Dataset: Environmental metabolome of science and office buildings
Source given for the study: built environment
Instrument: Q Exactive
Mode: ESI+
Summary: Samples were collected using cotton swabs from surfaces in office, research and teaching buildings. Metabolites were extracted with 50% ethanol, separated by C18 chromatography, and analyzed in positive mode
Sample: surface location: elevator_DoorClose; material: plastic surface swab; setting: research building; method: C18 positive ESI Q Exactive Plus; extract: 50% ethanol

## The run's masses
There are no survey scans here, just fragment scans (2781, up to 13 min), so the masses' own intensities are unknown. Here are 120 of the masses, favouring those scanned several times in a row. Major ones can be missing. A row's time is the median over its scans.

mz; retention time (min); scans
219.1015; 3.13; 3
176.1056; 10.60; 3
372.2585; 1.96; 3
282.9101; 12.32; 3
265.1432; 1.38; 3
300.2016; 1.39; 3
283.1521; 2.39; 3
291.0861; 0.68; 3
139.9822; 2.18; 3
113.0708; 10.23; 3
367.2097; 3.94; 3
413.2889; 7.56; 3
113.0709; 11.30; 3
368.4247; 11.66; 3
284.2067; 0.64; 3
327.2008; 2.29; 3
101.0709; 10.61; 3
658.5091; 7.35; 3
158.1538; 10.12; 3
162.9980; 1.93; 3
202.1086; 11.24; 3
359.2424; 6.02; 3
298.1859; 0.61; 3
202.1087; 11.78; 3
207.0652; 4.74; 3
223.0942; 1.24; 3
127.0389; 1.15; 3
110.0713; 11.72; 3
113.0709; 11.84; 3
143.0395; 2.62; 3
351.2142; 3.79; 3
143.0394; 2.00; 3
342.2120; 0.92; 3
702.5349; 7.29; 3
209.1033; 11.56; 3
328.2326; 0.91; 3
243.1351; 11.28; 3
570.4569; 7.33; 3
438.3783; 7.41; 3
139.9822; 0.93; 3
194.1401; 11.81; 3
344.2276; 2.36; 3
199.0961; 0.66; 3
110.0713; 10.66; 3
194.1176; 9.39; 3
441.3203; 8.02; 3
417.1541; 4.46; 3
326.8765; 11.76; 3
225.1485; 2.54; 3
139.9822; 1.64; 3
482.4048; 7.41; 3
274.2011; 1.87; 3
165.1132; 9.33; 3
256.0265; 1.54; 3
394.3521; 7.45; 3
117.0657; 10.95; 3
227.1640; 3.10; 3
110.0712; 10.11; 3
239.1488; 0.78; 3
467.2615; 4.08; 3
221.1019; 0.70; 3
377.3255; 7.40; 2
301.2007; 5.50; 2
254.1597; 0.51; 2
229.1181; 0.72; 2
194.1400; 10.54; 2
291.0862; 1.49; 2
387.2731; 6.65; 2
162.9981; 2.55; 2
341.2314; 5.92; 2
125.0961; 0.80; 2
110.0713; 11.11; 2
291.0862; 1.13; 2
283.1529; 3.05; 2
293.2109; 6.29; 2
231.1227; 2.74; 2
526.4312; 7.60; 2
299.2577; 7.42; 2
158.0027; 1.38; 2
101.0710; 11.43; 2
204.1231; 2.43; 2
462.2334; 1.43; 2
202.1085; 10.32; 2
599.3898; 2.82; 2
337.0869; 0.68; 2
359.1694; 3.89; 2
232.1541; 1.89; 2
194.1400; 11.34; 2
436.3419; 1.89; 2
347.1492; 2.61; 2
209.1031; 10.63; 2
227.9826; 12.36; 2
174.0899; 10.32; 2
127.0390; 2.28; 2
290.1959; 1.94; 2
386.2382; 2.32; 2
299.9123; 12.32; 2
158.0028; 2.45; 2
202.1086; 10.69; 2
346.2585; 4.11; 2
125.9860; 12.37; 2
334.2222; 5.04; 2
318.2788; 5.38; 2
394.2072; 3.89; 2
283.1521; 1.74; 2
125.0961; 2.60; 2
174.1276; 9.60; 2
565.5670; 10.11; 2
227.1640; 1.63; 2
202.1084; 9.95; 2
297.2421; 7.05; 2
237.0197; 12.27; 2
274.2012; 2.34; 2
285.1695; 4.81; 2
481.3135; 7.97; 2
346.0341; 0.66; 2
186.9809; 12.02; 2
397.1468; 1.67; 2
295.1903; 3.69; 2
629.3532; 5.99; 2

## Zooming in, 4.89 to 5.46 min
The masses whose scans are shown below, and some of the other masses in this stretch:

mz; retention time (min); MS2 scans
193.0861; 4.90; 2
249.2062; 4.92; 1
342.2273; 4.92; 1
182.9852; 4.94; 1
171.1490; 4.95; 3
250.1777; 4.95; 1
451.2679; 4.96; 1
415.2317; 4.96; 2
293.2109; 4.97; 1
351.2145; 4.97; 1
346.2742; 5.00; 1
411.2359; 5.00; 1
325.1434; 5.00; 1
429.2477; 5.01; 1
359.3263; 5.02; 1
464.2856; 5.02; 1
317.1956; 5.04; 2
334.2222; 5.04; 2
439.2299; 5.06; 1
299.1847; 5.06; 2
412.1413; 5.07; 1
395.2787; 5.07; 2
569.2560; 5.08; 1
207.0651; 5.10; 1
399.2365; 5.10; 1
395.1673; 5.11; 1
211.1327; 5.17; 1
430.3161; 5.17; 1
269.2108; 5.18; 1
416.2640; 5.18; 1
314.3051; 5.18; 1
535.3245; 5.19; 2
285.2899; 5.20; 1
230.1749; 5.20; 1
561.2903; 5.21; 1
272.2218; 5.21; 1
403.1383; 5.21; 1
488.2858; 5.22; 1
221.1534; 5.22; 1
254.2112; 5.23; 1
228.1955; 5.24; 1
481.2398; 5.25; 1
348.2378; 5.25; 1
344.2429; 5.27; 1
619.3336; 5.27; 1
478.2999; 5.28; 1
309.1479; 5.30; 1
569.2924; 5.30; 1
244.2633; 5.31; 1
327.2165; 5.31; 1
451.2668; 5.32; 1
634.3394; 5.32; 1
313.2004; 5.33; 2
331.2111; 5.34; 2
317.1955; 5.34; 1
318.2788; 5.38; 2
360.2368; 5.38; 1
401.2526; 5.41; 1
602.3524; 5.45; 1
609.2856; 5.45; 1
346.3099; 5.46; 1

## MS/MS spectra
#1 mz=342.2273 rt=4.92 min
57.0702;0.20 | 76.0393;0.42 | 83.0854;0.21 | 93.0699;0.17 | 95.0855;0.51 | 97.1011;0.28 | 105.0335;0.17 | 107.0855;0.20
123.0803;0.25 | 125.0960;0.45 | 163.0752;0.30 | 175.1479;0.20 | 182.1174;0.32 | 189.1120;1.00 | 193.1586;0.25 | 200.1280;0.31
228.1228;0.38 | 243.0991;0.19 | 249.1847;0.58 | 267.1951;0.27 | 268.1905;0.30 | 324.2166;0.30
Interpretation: Tentatively the lipid FA 16:2;O2 amide of glycine (C18H31NO5, [M+H]+). (p = 0.53).
Peaks: m/z 57.0702 C4H9+ | m/z 76.0393 C2H6NO2+ | m/z 83.0854 C6H11+ | m/z 93.0699 C7H9+ | m/z 95.0855 C7H11+ | m/z 97.1011 C7H13+ | m/z 105.0335 C7H5O+ | m/z 107.0855 C8H11+ | m/z 123.0803 C8H11O+ | m/z 125.0960 C8H13O+ | m/z 163.0752 C10H11O2+ | m/z 175.1479 C13H19+ | m/z 182.1174 C10H16NO2+ | m/z 189.1120 C9H17O4+ | m/z 193.1586 C13H21O+ | m/z 200.1280 C10H18NO3+ | m/z 228.1228 C11H18NO4+ | m/z 249.1847 C16H25O2+ loss of C2H7NO3 | m/z 267.1951 C16H27O3+ loss of C2H5NO2 | m/z 268.1905 C15H26NO3+ loss of C3H6O2 | m/z 324.2166 C18H30NO4+ loss of H2O

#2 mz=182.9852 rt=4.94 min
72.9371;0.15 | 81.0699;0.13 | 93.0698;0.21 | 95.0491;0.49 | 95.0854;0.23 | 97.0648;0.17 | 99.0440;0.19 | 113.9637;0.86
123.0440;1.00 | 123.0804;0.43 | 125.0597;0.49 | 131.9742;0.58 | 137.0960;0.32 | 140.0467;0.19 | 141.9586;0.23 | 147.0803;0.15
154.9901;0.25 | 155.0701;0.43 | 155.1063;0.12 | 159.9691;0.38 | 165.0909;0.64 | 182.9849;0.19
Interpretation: Likely iron adduct ion: FeC5H7N2O2+. (p = 0.93)

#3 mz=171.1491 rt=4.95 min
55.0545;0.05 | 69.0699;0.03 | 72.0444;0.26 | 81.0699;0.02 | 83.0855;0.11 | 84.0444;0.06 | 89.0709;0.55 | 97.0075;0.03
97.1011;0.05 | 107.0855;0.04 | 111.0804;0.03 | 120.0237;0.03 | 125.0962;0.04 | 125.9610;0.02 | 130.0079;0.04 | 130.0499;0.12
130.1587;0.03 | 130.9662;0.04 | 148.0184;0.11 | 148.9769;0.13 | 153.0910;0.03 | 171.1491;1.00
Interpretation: Likely formula C9H18N2O ([M+H]+, ion C9H19N2O+). (p = 0.89).
Peaks: m/z 55.0545 C4H7+ | m/z 69.0699 C5H9+ | m/z 72.0444 C3H6NO+ loss of C6H13N | m/z 83.0855 C6H11+ loss of C3H8N2O | m/z 84.0444 C4H6NO+ loss of C5H13N | m/z 89.0709 C3H9N2O+ loss of C6H10 | m/z 97.1011 C7H13+ loss of C2H6N2O | m/z 107.0855 C8H11+ | m/z 111.0804 C7H11O+ loss of C2H8N2 | m/z 125.0962 C8H13O+ loss of CH6N2 | m/z 171.1491 precursor
Ranked candidates for C9H18N2O [M+H]+: 3-Cyclohexyl-1,1-dimethylurea, CN(C)C(=O)NC1CCCCC1: 14% | other: 86%

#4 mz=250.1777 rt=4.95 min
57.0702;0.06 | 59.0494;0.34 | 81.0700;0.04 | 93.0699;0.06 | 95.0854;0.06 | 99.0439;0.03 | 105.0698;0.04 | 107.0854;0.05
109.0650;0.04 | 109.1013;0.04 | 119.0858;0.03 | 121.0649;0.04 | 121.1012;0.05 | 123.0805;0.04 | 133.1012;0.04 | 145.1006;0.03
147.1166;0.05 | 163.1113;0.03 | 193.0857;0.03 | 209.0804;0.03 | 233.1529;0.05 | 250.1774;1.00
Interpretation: [M+Na]+ of C13H25NO2; a weak lead is 13-aminotridec-8-enoic acid, NCCCCC=CCCCCCCC(=O)O or something close to it. Another ion of the same compound would help confirm this. (p = 0.52).
Peaks: m/z 57.0702 C4H9+ | m/z 59.0494 C3H7O+ | m/z 81.0700 C6H9+ | m/z 93.0699 C7H9+ | m/z 95.0854 C7H11+ | m/z 99.0439 C5H7O2+ | m/z 105.0698 C8H9+ | m/z 107.0854 C8H11+ | m/z 109.0650 C7H9O+ | m/z 109.1013 C8H13+ | m/z 119.0858 C9H11+ | m/z 121.0649 C8H9O+ | m/z 121.1012 C9H13+ | m/z 123.0805 C8H11O+ | m/z 133.1012 C10H13+ | m/z 145.1006 C11H13+ | m/z 147.1166 C11H15+ | m/z 163.1113 C11H15O+ | m/z 250.1774 precursor

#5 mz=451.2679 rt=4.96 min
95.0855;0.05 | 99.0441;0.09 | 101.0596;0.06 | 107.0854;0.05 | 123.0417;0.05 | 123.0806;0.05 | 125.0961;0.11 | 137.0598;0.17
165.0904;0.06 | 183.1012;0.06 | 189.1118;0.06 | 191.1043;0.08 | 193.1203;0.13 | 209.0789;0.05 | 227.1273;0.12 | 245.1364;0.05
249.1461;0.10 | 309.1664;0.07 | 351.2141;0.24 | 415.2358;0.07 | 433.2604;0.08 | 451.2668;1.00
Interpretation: Small ions: 137.0598 C8H9O2+, 125.0961 C8H13O+, 123.0806 C8H11O+, 107.0854 C8H11+, 101.0596 C5H9O2+, 99.0441 C5H7O2+, 95.0855 C7H11+. Formula candidates: C23H40NaO7+, score 0.16. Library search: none.

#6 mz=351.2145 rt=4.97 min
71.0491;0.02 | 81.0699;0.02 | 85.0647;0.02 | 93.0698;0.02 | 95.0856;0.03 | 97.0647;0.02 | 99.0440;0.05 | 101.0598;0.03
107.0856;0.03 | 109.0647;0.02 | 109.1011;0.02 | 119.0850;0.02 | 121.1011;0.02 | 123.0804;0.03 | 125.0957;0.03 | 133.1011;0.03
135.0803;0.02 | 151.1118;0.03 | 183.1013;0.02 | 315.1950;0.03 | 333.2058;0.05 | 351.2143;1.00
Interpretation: Likely formula C20H30O5 ([M+H]+, ion C20H31O5+). (p = 0.78).
Peaks: m/z 71.0491 C4H7O+ | m/z 81.0699 C6H9+ | m/z 85.0647 C5H9O+ | m/z 93.0698 C7H9+ | m/z 95.0856 C7H11+ | m/z 97.0647 C6H9O+ | m/z 99.0440 C5H7O2+ | m/z 101.0598 C5H9O2+ | m/z 107.0856 C8H11+ | m/z 109.0647 C7H9O+ | m/z 109.1011 C8H13+ | m/z 119.0850 C9H11+ | m/z 121.1011 C9H13+ | m/z 123.0804 C8H11O+ | m/z 125.0957 C8H13O+ | m/z 133.1011 C10H13+ | m/z 135.0803 C9H11O+ | m/z 151.1118 C10H15O+ | m/z 183.1013 C10H15O3+ | m/z 315.1950 C20H27O3+ loss of 2 H2O | m/z 333.2058 C20H29O4+ loss of H2O | m/z 351.2143 precursor

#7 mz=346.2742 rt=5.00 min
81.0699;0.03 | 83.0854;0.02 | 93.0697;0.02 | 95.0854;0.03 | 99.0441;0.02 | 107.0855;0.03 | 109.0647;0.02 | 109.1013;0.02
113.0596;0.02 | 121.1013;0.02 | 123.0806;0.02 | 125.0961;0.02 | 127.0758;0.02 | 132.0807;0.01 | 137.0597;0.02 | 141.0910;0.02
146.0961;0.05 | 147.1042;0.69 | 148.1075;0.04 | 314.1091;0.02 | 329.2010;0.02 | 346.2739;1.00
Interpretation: Formula candidates: C22H36NO2+, score 0.75. The first would be C22H35NO2 as [M+H]+. Assuming C22H36NO2+: fragments: 146.0961 C10H12N+, 95.0854 C7H11+, 81.0699 C6H9+. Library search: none.

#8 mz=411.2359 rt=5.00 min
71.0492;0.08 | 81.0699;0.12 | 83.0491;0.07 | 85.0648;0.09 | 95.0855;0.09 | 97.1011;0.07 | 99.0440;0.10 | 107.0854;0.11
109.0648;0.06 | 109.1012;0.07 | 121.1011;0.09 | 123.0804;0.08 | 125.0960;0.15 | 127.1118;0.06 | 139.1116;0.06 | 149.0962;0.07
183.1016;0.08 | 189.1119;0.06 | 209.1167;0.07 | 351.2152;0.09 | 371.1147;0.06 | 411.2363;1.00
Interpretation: Best ion formula, uncertain: C22H35O7+. Another ion of the same compound would help confirm this. (p = 0.85).
Peaks: m/z 71.0492 C4H7O+ | m/z 81.0699 C6H9+ | m/z 83.0491 C5H7O+ | m/z 85.0648 C5H9O+ | m/z 95.0855 C7H11+ | m/z 97.1011 C7H13+ | m/z 99.0440 C5H7O2+ | m/z 107.0854 C8H11+ | m/z 109.0648 C7H9O+ | m/z 109.1012 C8H13+ | m/z 121.1011 C9H13+ | m/z 123.0804 C8H11O+ | m/z 125.0960 C8H13O+ | m/z 127.1118 C8H15O+ | m/z 139.1116 C9H15O+ | m/z 149.0962 C10H13O+ | m/z 183.1016 C10H15O3+ | m/z 189.1119 C9H17O4+ | m/z 209.1167 C12H17O3+ | m/z 351.2152 C20H31O5+ loss of C2H4O2 | m/z 411.2363 precursor

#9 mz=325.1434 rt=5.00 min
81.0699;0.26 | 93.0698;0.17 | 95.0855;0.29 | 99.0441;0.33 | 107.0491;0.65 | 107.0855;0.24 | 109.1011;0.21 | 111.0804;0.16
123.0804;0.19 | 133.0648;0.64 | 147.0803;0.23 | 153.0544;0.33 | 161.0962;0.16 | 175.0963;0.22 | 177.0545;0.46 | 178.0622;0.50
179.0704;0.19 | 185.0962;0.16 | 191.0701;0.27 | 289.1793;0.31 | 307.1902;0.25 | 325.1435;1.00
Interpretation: Best ion formula, uncertain: C20H21O4+. (p = 0.81).
Peaks: m/z 81.0699 C6H9+ | m/z 93.0698 C7H9+ | m/z 95.0855 C7H11+ | m/z 99.0441 C5H7O2+ | m/z 107.0491 C7H7O+ | m/z 107.0855 C8H11+ | m/z 109.1011 C8H13+ | m/z 111.0804 C7H11O+ | m/z 123.0804 C8H11O+ | m/z 133.0648 C9H9O+ | m/z 147.0803 C10H11O+ | m/z 153.0544 C8H9O3+ | m/z 161.0962 C11H13O+ | m/z 175.0963 C8H15O4+ | m/z 177.0545 C10H9O3+ | m/z 178.0622 C10H10O3+• | m/z 179.0704 C10H11O3+ | m/z 185.0962 C13H13O+ | m/z 191.0701 C11H11O3+ | m/z 325.1435 precursor

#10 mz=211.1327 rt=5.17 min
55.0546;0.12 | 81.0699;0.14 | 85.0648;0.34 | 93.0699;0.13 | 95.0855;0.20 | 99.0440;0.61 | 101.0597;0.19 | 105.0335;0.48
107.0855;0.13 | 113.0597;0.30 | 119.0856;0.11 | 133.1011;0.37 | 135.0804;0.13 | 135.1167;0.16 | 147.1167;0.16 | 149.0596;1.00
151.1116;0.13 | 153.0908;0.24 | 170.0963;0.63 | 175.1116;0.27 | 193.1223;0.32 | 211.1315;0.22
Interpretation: Likely formula C12H18O3 ([M+H]+, ion C12H19O3+). (p = 0.95).
Peaks: m/z 55.0546 C4H7+ | m/z 81.0699 C6H9+ | m/z 85.0648 C5H9O+ | m/z 93.0699 C7H9+ | m/z 95.0855 C7H11+ | m/z 99.0440 C5H7O2+ | m/z 101.0597 C5H9O2+ | m/z 105.0335 C7H5O+ | m/z 107.0855 C8H11+ | m/z 113.0597 C6H9O2+ loss of C6H10O | m/z 119.0856 C9H11+ loss of C3H8O3 | m/z 133.1011 C10H13+ loss of C2H6O3 | m/z 135.0804 C9H11O+ loss of C3H8O2 | m/z 135.1167 C10H15+ loss of C2H4O3 | m/z 147.1167 C11H15+ loss of CH2O2 + H2O | m/z 149.0596 C9H9O2+ | m/z 151.1116 C10H15O+ loss of C2H4O2 | m/z 153.0908 C9H13O2+ loss of C3H6O | m/z 175.1116 C12H15O+ loss of 2 H2O | m/z 193.1223 C12H17O2+ loss of H2O | m/z 211.1315 precursor

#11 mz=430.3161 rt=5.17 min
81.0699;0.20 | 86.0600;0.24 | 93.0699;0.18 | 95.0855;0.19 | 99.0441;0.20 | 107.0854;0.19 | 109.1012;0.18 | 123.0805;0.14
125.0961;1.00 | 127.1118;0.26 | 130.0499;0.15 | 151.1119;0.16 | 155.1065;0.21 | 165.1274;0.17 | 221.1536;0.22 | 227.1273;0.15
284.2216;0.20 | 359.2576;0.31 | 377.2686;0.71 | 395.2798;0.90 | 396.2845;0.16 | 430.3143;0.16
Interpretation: The ion is C23H44NO6+. (p = 0.97).
Peaks: m/z 81.0699 C6H9+ | m/z 93.0699 C7H9+ | m/z 95.0855 C7H11+ | m/z 99.0441 C5H7O2+ | m/z 107.0854 C8H11+ | m/z 109.1012 C8H13+ | m/z 123.0805 C8H11O+ | m/z 125.0961 C8H13O+ | m/z 127.1118 C8H15O+ | m/z 151.1119 C10H15O+ | m/z 155.1065 C9H15O2+ | m/z 165.1274 C11H17O+ | m/z 221.1536 C14H21O2+ | m/z 227.1273 C12H19O4+ | m/z 284.2216 C16H30NO3+ | m/z 359.2576 C23H35O3+ | m/z 377.2686 C23H37O4+ loss of 2 H2O + NH3 | m/z 395.2798 C23H39O5+ loss of H2O + NH3 | m/z 430.3143 precursor

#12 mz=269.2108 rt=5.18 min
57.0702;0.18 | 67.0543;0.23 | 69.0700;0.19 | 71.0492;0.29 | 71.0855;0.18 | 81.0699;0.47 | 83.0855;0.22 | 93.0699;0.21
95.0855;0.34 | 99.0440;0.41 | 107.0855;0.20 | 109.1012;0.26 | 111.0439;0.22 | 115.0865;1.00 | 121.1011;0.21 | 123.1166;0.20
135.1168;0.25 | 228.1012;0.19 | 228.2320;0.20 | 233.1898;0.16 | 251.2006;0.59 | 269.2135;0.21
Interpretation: Mass differences fit H2O to 251.2006, 2 H2O to 233.1898. Small ions: 135.1168 C10H15+, 123.1166 C9H15+, 121.1011 C9H13+, 111.0439 C6H7O2+, 109.1012 C8H13+, 107.0855 C8H11+, 99.0440 C5H7O2+, 95.0855 C7H11+, 93.0699 C7H9+, 83.0855 C6H11+, 81.0699 C6H9+, 71.0855 C5H11+, 71.0492 C4H7O+, 69.0700 C5H9+, 67.0543 C5H7+, 57.0702 C4H9+. Formula: undetermined. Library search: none.

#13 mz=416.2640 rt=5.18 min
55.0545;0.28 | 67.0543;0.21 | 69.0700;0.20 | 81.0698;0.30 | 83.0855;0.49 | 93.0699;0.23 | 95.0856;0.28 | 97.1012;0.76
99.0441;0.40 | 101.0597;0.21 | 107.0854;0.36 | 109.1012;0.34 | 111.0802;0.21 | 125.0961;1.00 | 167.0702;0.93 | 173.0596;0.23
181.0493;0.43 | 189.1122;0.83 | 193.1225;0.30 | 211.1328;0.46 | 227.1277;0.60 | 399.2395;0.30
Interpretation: Best ion formula, uncertain: C21H38NO7+. (p = 0.88).
Peaks: m/z 55.0545 C4H7+ | m/z 67.0543 C5H7+ | m/z 69.0700 C5H9+ | m/z 81.0698 C6H9+ | m/z 83.0855 C6H11+ | m/z 93.0699 C7H9+ | m/z 95.0856 C7H11+ | m/z 97.1012 C7H13+ | m/z 99.0441 C5H7O2+ | m/z 101.0597 C5H9O2+ | m/z 107.0854 C8H11+ | m/z 109.1012 C8H13+ | m/z 111.0802 C7H11O+ | m/z 125.0961 C8H13O+ | m/z 167.0702 C9H11O3+ | m/z 173.0596 C11H9O2+ | m/z 181.0493 C9H9O4+ | m/z 189.1122 C9H17O4+ | m/z 193.1225 C12H17O2+ | m/z 211.1328 C12H19O3+ | m/z 227.1277 C12H19O4+

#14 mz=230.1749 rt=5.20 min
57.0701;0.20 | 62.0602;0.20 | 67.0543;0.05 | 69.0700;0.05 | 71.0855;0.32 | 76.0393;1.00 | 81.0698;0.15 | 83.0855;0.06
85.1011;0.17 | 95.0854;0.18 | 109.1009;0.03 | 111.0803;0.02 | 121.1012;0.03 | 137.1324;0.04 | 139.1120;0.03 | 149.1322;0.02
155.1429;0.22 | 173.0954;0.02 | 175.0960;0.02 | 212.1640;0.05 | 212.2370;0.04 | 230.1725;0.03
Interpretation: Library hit: Gly-C10:0; C12H23NO3; [M+H]+; CCCCCCCCCC(=O)NCC(=O)O. Compound class: Organic acids and derivatives > Carboxylic acids and derivatives.
Peaks: m/z 57.0701 C4H9+ from *CCCC | m/z 67.0543 C5H7+ | m/z 69.0700 C5H9+ | m/z 71.0855 C5H11+ from *CCCCC | m/z 76.0393 C2H6NO2+ | m/z 81.0698 C6H9+ | m/z 83.0855 C6H11+ | m/z 85.1011 C6H13+ from *CCCCCC | m/z 95.0854 C7H11+ | m/z 137.1324 C10H17+ loss of C2H7NO3 | m/z 155.1429 C10H19O+ from *C(=O)CCCCCCCCC | m/z 230.1725 precursor

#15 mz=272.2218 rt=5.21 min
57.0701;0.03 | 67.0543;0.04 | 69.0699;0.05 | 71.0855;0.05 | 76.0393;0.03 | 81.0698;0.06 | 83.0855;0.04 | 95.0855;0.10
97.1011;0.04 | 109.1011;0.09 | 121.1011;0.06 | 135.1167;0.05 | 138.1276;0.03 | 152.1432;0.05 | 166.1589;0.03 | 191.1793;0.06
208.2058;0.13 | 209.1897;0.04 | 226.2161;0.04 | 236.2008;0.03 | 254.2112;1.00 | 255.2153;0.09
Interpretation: Likely formula C15H29NO3 ([M+H]+, ion C15H30NO3+). (p = 0.97).
Peaks: m/z 69.0699 C5H9+ | m/z 71.0855 C5H11+ | m/z 81.0698 C6H9+ | m/z 83.0855 C6H11+ | m/z 95.0855 C7H11+ | m/z 109.1011 C8H13+ | m/z 121.1011 C9H13+ | m/z 135.1167 C10H15+ | m/z 152.1432 C10H18N+ | m/z 191.1793 C14H23+ | m/z 208.2058 C14H26N+ loss of CH2O2 + H2O | m/z 254.2112 C15H28NO2+ loss of H2O
Ranked candidates for C15H29NO3 [M+H]+: 15-amino-15-oxopentadecanoic acid, NC(=O)CCCCCCCCCCCCCC(=O)O (in silico): 16% | other: 84%

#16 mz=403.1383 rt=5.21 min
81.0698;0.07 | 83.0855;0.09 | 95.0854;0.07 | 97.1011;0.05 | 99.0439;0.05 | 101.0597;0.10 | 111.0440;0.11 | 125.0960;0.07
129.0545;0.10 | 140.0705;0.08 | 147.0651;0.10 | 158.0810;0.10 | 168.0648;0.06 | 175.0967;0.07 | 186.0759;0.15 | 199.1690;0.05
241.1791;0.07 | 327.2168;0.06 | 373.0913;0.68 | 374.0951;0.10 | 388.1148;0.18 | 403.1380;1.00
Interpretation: Likely formula C21H22O8 ([M+H]+, ion C21H23O8+). (p = 1.00).
Peaks: m/z 81.0698 C6H9+ | m/z 83.0855 C6H11+ | m/z 95.0854 C7H11+ | m/z 97.1011 C7H13+ | m/z 99.0439 C5H7O2+ | m/z 101.0597 C5H9O2+ | m/z 111.0440 C6H7O2+ | m/z 125.0960 C8H13O+ | m/z 129.0545 C6H9O3+ | m/z 147.0651 C6H11O4+ | m/z 175.0967 C8H15O4+ | m/z 373.0913 C19H17O8+ loss of C2H6 | m/z 388.1148 C20H20O8+• | m/z 403.1380 precursor

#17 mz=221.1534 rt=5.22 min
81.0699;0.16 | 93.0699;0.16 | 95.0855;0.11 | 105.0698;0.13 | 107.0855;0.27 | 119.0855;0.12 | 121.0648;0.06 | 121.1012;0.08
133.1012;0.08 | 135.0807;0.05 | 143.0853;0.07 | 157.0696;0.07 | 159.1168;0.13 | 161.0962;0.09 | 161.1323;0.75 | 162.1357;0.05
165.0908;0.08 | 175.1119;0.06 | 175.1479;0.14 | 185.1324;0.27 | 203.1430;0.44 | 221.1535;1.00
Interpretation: The ion is C14H21O2+. (p = 1.00).
Peaks: m/z 81.0699 C6H9+ | m/z 93.0699 C7H9+ | m/z 95.0855 C7H11+ | m/z 105.0698 C8H9+ | m/z 107.0855 C8H11+ | m/z 119.0855 C9H11+ | m/z 121.0648 C8H9O+ | m/z 121.1012 C9H13+ | m/z 133.1012 C10H13+ loss of C4H8O2 | m/z 135.0807 C9H11O+ loss of C5H10O | m/z 143.0853 C11H11+ | m/z 159.1168 C12H15+ loss of C2H6O2 | m/z 161.0962 C11H13O+ loss of C3H8O | m/z 161.1323 C12H17+ loss of C2H4O2 | m/z 165.0908 C10H13O2+ loss of C4H8 | m/z 175.1119 C12H15O+ loss of C2H6O | m/z 175.1479 C13H19+ loss of CH2O2 | m/z 185.1324 C14H17+ loss of 2 H2O | m/z 203.1430 C14H19O+ loss of H2O | m/z 221.1535 precursor

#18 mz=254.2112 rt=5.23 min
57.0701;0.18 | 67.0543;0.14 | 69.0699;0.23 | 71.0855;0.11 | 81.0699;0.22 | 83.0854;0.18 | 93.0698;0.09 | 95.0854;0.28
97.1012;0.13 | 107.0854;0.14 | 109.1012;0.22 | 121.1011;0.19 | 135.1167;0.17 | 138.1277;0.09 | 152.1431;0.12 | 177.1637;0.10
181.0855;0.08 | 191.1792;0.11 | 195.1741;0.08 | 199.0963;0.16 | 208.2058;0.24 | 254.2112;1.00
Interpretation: Elutes with scan 15, and together they fit one molecule, C15H29NO3, as [M+H]+ there and [M+H-H2O]+ here. So this ion is probably C15H28NO2+.
Peaks: m/z 57.0701 C4H9+ | m/z 67.0543 C5H7+ | m/z 69.0699 C5H9+ | m/z 71.0855 C5H11+ | m/z 81.0699 C6H9+ | m/z 83.0854 C6H11+ | m/z 93.0698 C7H9+ | m/z 95.0854 C7H11+ | m/z 97.1012 C7H13+ | m/z 107.0854 C8H11+ | m/z 109.1012 C8H13+ | m/z 121.1011 C9H13+ | m/z 135.1167 C10H15+ | m/z 138.1277 C9H16N+ | m/z 152.1431 C10H18N+ | m/z 177.1637 C13H21+ loss of C2H7NO2 | m/z 191.1792 C14H23+ loss of CH5NO2 | m/z 195.1741 C13H23O+ loss of C2H5NO | m/z 208.2058 C14H26N+ loss of CH2O2 | m/z 254.2112 precursor

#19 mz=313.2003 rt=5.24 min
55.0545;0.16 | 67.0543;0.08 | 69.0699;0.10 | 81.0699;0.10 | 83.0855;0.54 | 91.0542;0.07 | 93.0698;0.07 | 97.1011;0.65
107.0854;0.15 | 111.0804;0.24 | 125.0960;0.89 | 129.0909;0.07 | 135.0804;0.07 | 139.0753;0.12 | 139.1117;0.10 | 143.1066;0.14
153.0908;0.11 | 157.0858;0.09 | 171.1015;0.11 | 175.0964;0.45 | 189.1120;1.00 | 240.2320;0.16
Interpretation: Best ion formula, uncertain: C17H29O5+. (p = 0.88).
Peaks: m/z 55.0545 C4H7+ | m/z 67.0543 C5H7+ | m/z 69.0699 C5H9+ | m/z 81.0699 C6H9+ | m/z 83.0855 C6H11+ | m/z 91.0542 C7H7+ | m/z 93.0698 C7H9+ | m/z 97.1011 C7H13+ | m/z 107.0854 C8H11+ | m/z 111.0804 C7H11O+ | m/z 125.0960 C8H13O+ | m/z 129.0909 C7H13O2+ | m/z 135.0804 C9H11O+ | m/z 139.0753 C8H11O2+ | m/z 139.1117 C9H15O+ | m/z 143.1066 C8H15O2+ | m/z 153.0908 C9H13O2+ | m/z 157.0858 C8H13O3+ | m/z 171.1015 C9H15O3+ | m/z 175.0964 C8H15O4+ | m/z 189.1120 C9H17O4+

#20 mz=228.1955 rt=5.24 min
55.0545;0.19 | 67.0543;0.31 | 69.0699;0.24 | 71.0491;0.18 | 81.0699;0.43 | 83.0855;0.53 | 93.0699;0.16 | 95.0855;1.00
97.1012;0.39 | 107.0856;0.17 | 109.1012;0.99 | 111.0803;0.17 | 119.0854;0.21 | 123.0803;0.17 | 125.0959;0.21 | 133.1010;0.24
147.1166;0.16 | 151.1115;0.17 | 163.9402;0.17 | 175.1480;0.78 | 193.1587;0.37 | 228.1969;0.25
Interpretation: The ion is C13H26NO2+. (p = 1.00). Likely class: Fatty Acyls.
Peaks: m/z 55.0545 C4H7+ | m/z 67.0543 C5H7+ | m/z 69.0699 C5H9+ | m/z 71.0491 C4H7O+ | m/z 81.0699 C6H9+ | m/z 83.0855 C6H11+ | m/z 93.0699 C7H9+ | m/z 95.0855 C7H11+ | m/z 97.1012 C7H13+ | m/z 107.0856 C8H11+ | m/z 109.1012 C8H13+ | m/z 111.0803 C7H11O+ | m/z 119.0854 C9H11+ | m/z 123.0803 C8H11O+ | m/z 125.0959 C8H13O+ | m/z 133.1010 C10H13+ | m/z 147.1166 C11H15+ | m/z 151.1115 C10H15O+ | m/z 175.1480 C13H19+ loss of 2 H2O + NH3 | m/z 193.1587 C13H21O+ loss of H2O + NH3 | m/z 228.1969 precursor

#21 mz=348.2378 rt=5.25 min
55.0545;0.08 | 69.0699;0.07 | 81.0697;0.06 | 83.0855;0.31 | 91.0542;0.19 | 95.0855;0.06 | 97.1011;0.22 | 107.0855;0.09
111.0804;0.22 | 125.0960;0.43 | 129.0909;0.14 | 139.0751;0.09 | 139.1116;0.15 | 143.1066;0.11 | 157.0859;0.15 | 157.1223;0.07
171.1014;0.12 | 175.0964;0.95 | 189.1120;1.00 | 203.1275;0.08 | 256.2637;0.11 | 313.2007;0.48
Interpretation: Likely formula C17H30O6 ([M+NH4]+, ion C17H34NO6+). (p = 0.92).
Peaks: m/z 55.0545 C4H7+ | m/z 69.0699 C5H9+ | m/z 81.0697 C6H9+ | m/z 83.0855 C6H11+ | m/z 91.0542 C7H7+ | m/z 95.0855 C7H11+ | m/z 97.1011 C7H13+ | m/z 107.0855 C8H11+ | m/z 111.0804 C7H11O+ | m/z 125.0960 C8H13O+ | m/z 129.0909 C7H13O2+ | m/z 139.0751 C8H11O2+ | m/z 139.1116 C9H15O+ | m/z 143.1066 C8H15O2+ | m/z 157.0859 C8H13O3+ | m/z 157.1223 C9H17O2+ | m/z 171.1014 C9H15O3+ | m/z 175.0964 C8H15O4+ | m/z 189.1120 C9H17O4+ | m/z 203.1275 C10H19O4+ | m/z 313.2007 C17H29O5+ loss of H2O + NH3

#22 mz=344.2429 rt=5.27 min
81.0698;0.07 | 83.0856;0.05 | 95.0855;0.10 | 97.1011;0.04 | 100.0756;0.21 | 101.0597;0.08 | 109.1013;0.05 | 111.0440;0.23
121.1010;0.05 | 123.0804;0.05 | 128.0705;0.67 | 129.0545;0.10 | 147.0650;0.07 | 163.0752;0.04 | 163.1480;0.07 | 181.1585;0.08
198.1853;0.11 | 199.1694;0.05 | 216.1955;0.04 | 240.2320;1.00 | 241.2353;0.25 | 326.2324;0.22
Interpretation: Best ion formula, uncertain: C18H34NO5+. (p = 0.76).
Peaks: m/z 81.0698 C6H9+ | m/z 83.0856 C6H11+ | m/z 95.0855 C7H11+ | m/z 97.1011 C7H13+ | m/z 100.0756 C5H10NO+ | m/z 101.0597 C5H9O2+ | m/z 109.1013 C8H13+ | m/z 111.0440 C6H7O2+ | m/z 121.1010 C9H13+ | m/z 123.0804 C8H11O+ | m/z 128.0705 C6H10NO2+ | m/z 129.0545 C6H9O3+ | m/z 147.0650 C6H11O4+ | m/z 163.0752 C10H11O2+ | m/z 163.1480 C12H19+ | m/z 181.1585 C12H21O+ | m/z 198.1853 C12H24NO+ | m/z 199.1694 C12H23O2+ | m/z 216.1955 C12H26NO2+ | m/z 240.2320 C15H30NO+ | m/z 326.2324 C18H32NO4+ loss of H2O

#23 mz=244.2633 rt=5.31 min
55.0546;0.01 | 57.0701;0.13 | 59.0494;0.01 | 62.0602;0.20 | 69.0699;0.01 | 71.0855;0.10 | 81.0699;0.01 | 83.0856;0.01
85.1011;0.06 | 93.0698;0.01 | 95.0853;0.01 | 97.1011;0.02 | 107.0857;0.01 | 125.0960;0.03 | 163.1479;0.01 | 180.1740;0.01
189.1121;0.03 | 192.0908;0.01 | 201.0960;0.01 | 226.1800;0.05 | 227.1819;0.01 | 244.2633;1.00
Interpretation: Likely formula C15H33NO ([M+H]+, ion C15H34NO+). (p = 0.98).
Peaks: m/z 57.0701 C4H9+ | m/z 62.0602 C2H8NO+ | m/z 71.0855 C5H11+ | m/z 81.0699 C6H9+ | m/z 83.0856 C6H11+ | m/z 85.1011 C6H13+ | m/z 95.0853 C7H11+ | m/z 97.1011 C7H13+ | m/z 244.2633 precursor
Ranked candidates for C15H33NO [M+H]+: 2-(tridecan-2-ylamino)ethanol, CCCCCCCCCCCC(C)NCCO: 23% | other: 77%

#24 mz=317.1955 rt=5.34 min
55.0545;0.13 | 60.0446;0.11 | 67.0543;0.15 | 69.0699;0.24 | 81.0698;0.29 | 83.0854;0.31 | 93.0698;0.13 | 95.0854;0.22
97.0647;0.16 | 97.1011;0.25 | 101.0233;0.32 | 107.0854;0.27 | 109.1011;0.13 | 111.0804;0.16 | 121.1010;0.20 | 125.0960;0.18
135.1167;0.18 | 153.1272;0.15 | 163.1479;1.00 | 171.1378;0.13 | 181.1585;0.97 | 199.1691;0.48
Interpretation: Likely formula C16H28O6 ([M+H]+, ion C16H29O6+). (p = 0.93). Likely class: Fatty Acyls.
Peaks: m/z 55.0545 C4H7+ | m/z 67.0543 C5H7+ | m/z 69.0699 C5H9+ | m/z 81.0698 C6H9+ | m/z 83.0854 C6H11+ | m/z 93.0698 C7H9+ | m/z 95.0854 C7H11+ | m/z 97.0647 C6H9O+ | m/z 97.1011 C7H13+ | m/z 101.0233 C4H5O3+ | m/z 107.0854 C8H11+ | m/z 109.1011 C8H13+ | m/z 111.0804 C7H11O+ | m/z 121.1010 C9H13+ | m/z 125.0960 C8H13O+ | m/z 135.1167 C10H15+ | m/z 153.1272 C10H17O+ | m/z 163.1479 C12H19+ | m/z 171.1378 C10H19O2+ | m/z 181.1585 C12H21O+ | m/z 199.1691 C12H23O2+
Ranked candidates for C16H28O6 [M+H]+: 12-(3-carboxypropanoyloxy)dodecanoic acid, O=C(O)CCCCCCCCCCCOC(=O)CCC(=O)O: 20% | other: 80%

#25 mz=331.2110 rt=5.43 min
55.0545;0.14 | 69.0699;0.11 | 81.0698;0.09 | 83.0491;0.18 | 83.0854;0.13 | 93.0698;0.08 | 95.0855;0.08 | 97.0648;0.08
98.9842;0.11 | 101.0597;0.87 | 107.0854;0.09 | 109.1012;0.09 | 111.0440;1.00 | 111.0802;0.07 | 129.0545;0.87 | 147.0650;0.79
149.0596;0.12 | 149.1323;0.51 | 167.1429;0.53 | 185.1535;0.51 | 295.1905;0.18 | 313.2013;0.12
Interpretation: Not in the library, but it fragments like 3-hydroxyundecanoyl glutamic acid (CCCCCCCCC(O)CC(=O)NC(CCC(=O)O)C(=O)O) offset by -0.9952 = +CH -N. That gives C17H30O6 ([M+H]+). The formula is firmer than the structure.
Peaks: m/z 55.0545 C4H7+ | m/z 69.0699 C5H9+ | m/z 81.0698 C6H9+ | m/z 83.0491 C5H7O+ | m/z 83.0854 C6H11+ | m/z 93.0698 C7H9+ | m/z 95.0855 C7H11+ | m/z 97.0648 C6H9O+ | m/z 101.0597 C5H9O2+ | m/z 107.0854 C8H11+ | m/z 109.1012 C8H13+ | m/z 111.0802 C7H11O+ | m/z 129.0545 C6H9O3+ | m/z 147.0650 C6H11O4+ | m/z 149.1323 C11H17+ | m/z 167.1429 C11H19O+ | m/z 295.1905 C17H27O4+ loss of 2 H2O | m/z 313.2013 C17H29O5+ loss of H2O

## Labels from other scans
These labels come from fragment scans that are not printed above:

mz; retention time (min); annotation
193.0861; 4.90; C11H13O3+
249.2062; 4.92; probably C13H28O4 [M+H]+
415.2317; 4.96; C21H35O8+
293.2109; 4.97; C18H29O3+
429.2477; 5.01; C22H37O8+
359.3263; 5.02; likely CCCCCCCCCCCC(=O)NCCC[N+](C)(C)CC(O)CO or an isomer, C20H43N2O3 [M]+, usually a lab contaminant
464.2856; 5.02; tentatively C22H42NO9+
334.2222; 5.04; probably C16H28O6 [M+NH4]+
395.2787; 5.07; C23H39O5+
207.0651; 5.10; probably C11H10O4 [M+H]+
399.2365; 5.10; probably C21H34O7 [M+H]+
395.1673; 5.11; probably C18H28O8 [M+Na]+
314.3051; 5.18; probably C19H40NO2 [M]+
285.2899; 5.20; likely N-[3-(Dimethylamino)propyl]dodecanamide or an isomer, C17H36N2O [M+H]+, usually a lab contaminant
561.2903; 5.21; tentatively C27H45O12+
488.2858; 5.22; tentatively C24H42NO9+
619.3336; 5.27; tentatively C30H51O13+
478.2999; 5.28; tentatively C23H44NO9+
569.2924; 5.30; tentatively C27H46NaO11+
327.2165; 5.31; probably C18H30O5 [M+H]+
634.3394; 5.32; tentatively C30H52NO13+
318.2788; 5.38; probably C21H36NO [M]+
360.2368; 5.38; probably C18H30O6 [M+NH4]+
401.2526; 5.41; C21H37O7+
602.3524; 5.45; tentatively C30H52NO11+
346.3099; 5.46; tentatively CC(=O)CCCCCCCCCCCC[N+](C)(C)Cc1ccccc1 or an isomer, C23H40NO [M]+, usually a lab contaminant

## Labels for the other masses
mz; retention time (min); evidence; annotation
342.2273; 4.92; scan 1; tentatively FA 16:2;O2 amide of glycine, C18H31NO5 [M+H]+
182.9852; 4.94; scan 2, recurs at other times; probably an iron adduct ion (perhaps background, or a peak's tail)
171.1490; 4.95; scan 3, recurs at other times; probably C9H18N2O [M+H]+ (perhaps background, or a peak's tail)
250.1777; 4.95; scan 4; tentatively 13-aminotridec-8-enoic acid or an isomer, C13H25NO2 [M+Na]+
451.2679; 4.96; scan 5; no label
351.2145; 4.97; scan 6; probably C20H30O5 [M+H]+
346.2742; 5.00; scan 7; no label
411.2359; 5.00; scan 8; tentatively C22H35O7+
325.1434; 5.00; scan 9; tentatively C20H21O4+
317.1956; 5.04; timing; probably [M+H]+ of the molecule that gives 334.2222 (C16H28O6)
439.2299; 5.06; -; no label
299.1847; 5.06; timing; probably [M+H-H2O]+ of the molecule that gives 334.2222 (C16H28O6)
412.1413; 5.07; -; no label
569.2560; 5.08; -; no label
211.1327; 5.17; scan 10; probably C12H18O3 [M+H]+
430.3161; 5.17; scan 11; C23H44NO6+
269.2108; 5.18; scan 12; no label
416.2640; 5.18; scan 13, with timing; probably [M+NH4]+ of the molecule that gives 399.2365 (C21H34O7)
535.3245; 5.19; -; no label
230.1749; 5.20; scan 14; putatively Gly-C10:0, C12H23NO3 [M+H]+
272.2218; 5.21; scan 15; probably C15H29NO3 [M+H]+
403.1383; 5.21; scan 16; probably C21H22O8 [M+H]+
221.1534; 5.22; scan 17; C14H21O2+
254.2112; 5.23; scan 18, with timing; probably [M+H-H2O]+ of the molecule that gives 272.2218 (C15H29NO3)
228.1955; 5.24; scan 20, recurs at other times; C13H26NO2+ (perhaps background, or a peak's tail)
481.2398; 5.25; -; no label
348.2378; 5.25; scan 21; probably C17H30O6 [M+NH4]+
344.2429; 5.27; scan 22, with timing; probably [M+NH4]+ of the molecule that gives 327.2165 (C18H30O5)
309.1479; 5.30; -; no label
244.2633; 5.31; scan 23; probably C15H33NO [M+H]+
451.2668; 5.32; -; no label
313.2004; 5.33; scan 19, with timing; probably [M+H-H2O]+ of the molecule that gives 331.2111 (C17H30O6)
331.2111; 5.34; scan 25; probably C17H30O6 [M+H]+
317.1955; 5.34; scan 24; probably C16H28O6 [M+H]+
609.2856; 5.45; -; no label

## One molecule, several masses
- At 5.04 min, 3 masses probably come from one molecule, C16H28O6: 334.2222 [M+NH4]+, 317.1956 [M+H]+ and 299.1847 [M+H-H2O]+.
- At 5.10 min, 2 masses probably come from one molecule, C21H34O7: 399.2365 [M+H]+ and 416.2640 [M+NH4]+.
- At 5.21 min, 2 masses probably come from one molecule, C15H29NO3: 272.2218 [M+H]+ and 254.2112 [M+H-H2O]+.
- At 5.31 min, 2 masses probably come from one molecule, C18H30O5: 327.2165 [M+H]+ and 344.2429 [M+NH4]+.
- At 5.34 min, 2 masses probably come from one molecule, C17H30O6: 331.2111 [M+H]+ and 313.2004 [M+H-H2O]+.